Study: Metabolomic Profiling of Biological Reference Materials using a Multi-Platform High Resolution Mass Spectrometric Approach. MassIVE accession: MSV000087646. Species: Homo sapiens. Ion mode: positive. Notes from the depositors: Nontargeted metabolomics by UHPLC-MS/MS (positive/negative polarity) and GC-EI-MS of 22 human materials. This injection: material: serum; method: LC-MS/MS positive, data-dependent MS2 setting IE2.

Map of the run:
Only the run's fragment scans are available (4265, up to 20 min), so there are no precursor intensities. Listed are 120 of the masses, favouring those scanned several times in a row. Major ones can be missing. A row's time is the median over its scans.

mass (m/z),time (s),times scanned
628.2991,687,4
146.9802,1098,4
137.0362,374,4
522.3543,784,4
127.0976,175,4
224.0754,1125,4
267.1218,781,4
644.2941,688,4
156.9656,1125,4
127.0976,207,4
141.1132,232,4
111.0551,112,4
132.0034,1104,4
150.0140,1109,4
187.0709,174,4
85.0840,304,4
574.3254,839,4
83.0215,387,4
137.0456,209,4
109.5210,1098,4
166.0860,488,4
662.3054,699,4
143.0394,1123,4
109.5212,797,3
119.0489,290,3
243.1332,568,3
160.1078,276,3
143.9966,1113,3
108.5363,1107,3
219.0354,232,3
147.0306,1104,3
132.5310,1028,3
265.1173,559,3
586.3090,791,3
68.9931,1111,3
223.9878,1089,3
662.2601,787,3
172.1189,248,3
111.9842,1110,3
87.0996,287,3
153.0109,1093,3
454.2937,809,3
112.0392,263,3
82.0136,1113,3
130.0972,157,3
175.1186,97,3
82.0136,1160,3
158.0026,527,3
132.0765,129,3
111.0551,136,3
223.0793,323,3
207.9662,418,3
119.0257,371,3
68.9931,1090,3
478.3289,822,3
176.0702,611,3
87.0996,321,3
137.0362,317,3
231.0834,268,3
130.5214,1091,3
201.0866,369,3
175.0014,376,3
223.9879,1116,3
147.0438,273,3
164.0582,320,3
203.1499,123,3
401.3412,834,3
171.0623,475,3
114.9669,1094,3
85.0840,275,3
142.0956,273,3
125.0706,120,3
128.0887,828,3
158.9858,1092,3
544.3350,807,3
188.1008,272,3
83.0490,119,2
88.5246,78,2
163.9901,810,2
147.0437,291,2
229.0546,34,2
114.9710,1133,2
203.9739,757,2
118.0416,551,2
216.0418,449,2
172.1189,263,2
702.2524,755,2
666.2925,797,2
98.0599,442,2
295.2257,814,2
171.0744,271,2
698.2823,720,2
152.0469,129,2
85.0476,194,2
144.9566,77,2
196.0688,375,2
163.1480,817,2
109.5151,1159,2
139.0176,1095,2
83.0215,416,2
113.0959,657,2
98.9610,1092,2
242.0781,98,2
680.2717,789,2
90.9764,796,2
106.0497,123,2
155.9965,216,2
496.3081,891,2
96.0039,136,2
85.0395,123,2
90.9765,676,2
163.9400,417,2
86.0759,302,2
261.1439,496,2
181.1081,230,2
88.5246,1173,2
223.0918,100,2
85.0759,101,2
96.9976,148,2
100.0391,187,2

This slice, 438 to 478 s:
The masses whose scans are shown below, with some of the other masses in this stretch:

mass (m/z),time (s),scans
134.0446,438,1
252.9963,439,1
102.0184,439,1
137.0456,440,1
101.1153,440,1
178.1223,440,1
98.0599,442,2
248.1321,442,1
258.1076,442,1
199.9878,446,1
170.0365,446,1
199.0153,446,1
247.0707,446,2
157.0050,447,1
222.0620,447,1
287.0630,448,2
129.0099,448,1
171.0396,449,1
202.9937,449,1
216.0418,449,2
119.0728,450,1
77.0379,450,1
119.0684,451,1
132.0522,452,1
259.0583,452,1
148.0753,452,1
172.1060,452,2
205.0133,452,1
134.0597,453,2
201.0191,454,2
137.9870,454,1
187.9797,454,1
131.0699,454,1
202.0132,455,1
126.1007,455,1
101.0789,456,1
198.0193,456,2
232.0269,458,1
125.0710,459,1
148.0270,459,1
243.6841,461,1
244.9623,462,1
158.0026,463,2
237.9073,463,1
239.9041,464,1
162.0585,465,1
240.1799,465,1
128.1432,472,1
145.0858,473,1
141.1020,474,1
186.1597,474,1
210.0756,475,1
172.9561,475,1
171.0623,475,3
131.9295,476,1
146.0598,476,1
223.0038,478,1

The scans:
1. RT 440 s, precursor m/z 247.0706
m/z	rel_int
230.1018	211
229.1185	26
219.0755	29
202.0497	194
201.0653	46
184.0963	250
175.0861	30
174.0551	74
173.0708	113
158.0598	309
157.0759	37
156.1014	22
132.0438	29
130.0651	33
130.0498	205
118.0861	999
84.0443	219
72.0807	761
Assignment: Best ion formula, uncertain: C12H11N2O4+. This scan alone may not settle the call.

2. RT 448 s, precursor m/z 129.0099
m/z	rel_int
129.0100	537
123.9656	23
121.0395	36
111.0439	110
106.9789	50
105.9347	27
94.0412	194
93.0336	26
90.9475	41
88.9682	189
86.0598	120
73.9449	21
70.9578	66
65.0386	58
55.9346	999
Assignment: The ion is C6H6ClO+. This scan alone may not settle the call.

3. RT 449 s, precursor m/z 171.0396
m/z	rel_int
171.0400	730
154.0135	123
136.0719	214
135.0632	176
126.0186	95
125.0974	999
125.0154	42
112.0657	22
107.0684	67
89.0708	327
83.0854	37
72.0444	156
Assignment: The ion is C8H9ClNO+. The selected precursor is its M+1 isotope peak.

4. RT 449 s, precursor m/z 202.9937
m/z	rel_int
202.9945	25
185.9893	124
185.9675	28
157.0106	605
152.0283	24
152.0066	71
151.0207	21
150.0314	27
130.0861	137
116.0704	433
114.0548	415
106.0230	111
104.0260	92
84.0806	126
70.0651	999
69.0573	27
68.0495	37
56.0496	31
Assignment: No confident formula. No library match.

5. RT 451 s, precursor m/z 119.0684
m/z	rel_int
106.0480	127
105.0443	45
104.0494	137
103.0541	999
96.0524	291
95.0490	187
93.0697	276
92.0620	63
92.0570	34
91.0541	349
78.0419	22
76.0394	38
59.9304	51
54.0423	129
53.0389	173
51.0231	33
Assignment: No confident formula. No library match.

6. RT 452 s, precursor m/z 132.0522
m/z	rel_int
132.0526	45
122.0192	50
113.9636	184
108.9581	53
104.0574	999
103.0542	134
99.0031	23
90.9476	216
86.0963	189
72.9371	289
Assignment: Mass differences fit CO to 104.0574. No confident formula. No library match.

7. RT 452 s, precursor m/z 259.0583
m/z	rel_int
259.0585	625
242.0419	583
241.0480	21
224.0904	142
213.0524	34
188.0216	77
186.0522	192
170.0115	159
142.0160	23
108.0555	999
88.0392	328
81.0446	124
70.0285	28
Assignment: Low-mass fragments fit 108.0555 C5H6N3+, 88.0392 C3H6NO2+, 81.0446 C4H5N2+. No confident formula. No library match.

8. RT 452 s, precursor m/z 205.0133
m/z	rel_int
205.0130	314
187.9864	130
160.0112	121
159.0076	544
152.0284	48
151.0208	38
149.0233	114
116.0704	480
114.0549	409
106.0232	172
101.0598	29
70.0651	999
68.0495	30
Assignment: Mass differences fit NH3 to 187.9864, CH2O2 to 159.0076. No confident formula. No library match.

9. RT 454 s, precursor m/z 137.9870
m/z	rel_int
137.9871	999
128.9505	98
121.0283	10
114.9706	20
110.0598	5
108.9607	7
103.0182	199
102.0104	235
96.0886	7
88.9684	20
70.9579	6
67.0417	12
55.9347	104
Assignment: Likely iron adduct ion: FeC4H6N2+. (p = 0.96)

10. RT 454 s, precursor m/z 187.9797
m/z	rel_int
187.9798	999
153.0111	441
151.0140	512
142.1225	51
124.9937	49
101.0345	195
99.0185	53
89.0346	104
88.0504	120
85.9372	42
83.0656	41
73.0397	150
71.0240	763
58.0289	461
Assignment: No confident formula. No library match.

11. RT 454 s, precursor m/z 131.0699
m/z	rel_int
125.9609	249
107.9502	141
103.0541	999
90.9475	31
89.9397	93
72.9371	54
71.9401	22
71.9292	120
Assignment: Reads as inorganic or metal-containing ion. (p = 0.80)

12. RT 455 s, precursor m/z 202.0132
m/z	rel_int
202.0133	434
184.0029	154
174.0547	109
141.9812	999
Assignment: Likely calcium adduct ion: CaC4H8N3O4+. (p = 0.52)

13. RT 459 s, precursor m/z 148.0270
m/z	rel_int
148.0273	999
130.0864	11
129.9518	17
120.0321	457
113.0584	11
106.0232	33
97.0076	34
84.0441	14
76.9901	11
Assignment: C4H7ClN3O+; most likely C4H6ClN3O as [M+H]+. No structure assigned. (p = 0.81).
Peak formulas, by exact mass:
  120.0321 = C3H7ClN3+ (CO lost)
  148.0273 = C4H7ClN3O+ precursor
Chance of each structure for C4H6ClN3O [M+H]+:
  2-chloroimino-1-methylimidazolidin-4-one, CN1CC(=O)NC1=NCl 21%
  3-chloro-2-imino-1-methylimidazolidin-4-one, CN1CC(=O)N(Cl)C1=N 7%
  CN1CC(=O)NN=C1Cl (in silico) 7%
  other 65%

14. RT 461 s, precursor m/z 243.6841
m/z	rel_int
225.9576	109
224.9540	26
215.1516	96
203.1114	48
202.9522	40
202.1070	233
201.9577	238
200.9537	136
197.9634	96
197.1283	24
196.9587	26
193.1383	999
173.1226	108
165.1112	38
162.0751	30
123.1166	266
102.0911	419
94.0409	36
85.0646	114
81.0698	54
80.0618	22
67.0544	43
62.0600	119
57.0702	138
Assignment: No confident formula. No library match.

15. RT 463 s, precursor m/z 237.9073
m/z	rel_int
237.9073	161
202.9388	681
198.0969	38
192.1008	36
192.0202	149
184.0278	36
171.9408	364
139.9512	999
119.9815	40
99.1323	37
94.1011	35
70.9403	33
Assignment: Reads as inorganic or metal-containing ion. (p = 0.80)

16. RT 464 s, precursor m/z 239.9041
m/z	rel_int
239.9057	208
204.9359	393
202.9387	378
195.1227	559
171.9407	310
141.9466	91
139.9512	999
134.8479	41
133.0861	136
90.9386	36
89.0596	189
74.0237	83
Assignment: Reads as inorganic or metal-containing ion. (p = 0.80)

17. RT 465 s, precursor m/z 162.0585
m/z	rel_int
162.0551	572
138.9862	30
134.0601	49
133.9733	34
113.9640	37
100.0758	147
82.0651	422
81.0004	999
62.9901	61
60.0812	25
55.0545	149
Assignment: Ranked ion formulas (unconfirmed): C6H12NO2S+, score 0.68. Assuming C6H12NO2S+: fragment formulas: 100.0758 C5H10NO+, 82.0651 C5H8N+, 81.0004 CH5O2S+, 62.9901 CH3OS+, 55.0545 C4H7+. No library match.

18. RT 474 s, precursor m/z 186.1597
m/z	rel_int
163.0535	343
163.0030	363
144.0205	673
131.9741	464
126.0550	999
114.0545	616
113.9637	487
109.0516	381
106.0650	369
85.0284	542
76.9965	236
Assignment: No confident formula. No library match.

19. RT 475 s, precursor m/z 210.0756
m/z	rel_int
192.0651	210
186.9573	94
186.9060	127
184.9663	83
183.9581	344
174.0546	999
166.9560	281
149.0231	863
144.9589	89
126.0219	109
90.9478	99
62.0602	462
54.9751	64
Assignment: C10H12NO4+; most likely C10H11NO4 as [M+H]+. No structure assigned. This scan alone may not settle the call. (p = 0.93).
Peak formulas, by exact mass:
  62.0602 = C2H8NO+ (C8H4O3 lost)
  149.0231 = C8H5O3+ (C2H7NO lost)
  174.0546 = C10H8NO2+ (2 H2O lost)
  192.0651 = C10H10NO3+ (H2O lost)
Chance of each structure for C10H11NO4 [M+H]+:
  2-(2-aminoethoxycarbonyl)benzoic acid, NCCOC(=O)c1ccccc1C(=O)O 19%
  2-(2-hydroxyethylcarbamoyl)benzoic acid, O=C(O)c1ccccc1C(=O)NCCO 19%
  other 62%

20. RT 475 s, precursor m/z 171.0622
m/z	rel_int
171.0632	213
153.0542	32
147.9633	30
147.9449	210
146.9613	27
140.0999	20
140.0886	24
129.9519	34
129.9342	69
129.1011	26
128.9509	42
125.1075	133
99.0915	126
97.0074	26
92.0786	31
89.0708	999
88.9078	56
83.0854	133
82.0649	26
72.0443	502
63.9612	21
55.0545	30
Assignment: Best ion formula, uncertain: C6H12NaO4+.

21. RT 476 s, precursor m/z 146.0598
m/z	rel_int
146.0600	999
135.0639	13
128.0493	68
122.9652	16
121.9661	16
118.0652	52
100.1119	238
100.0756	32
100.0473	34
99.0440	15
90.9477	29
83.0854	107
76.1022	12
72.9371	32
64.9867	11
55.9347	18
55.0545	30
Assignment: Best ion formula, uncertain: C9H8NO+.

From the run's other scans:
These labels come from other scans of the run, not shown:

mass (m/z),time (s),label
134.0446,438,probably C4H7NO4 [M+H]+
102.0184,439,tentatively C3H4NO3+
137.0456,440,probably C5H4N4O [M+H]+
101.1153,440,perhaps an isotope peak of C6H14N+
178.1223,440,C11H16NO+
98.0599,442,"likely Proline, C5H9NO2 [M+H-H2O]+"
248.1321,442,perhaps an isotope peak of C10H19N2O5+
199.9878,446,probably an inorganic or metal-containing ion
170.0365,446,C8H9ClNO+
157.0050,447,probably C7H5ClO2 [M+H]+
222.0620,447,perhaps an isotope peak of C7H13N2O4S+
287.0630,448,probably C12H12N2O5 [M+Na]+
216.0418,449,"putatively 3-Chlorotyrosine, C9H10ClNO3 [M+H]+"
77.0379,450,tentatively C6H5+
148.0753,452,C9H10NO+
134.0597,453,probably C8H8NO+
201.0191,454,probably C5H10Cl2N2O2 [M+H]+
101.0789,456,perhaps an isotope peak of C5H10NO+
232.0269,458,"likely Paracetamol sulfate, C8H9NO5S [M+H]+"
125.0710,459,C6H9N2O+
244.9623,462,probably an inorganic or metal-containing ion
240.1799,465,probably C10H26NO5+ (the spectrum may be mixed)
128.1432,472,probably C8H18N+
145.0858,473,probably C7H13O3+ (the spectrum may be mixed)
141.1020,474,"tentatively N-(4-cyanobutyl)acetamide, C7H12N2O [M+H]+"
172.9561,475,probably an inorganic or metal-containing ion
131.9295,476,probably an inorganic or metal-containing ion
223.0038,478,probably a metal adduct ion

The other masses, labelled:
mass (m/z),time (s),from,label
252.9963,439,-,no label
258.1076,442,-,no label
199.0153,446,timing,probably [M+H-NH3]+ of the molecule that gives 216.0418 (putatively 3-Chlorotyrosine)
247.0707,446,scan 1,tentatively C12H11N2O4+
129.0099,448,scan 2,probably C6H6ClO+
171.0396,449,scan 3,perhaps an isotope peak of C8H9ClNO+
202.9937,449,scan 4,no label
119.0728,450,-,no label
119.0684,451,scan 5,no label
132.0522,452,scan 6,no label
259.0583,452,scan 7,no label
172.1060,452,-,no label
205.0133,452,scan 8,no label
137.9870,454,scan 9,probably an iron adduct ion
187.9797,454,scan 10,no label
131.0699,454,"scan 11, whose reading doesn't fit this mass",no label
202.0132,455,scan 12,probably a calcium adduct ion
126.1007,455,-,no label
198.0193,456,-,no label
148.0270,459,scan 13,probably C4H6ClN3O [M+H]+
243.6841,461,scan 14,no label
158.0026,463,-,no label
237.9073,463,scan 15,probably an inorganic or metal-containing ion
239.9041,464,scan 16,probably an inorganic or metal-containing ion
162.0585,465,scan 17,no label
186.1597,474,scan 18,no label
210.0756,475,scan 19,probably C10H11NO4 [M+H]+
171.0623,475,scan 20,tentatively C6H12NaO4+
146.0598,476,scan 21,tentatively C9H8NO+

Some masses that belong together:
- At 449 s, 2 masses probably come from one molecule, putatively 3-Chlorotyrosine (C9H10ClNO3): 216.0418 [M+H]+ and 199.0153 [M+H-NH3]+.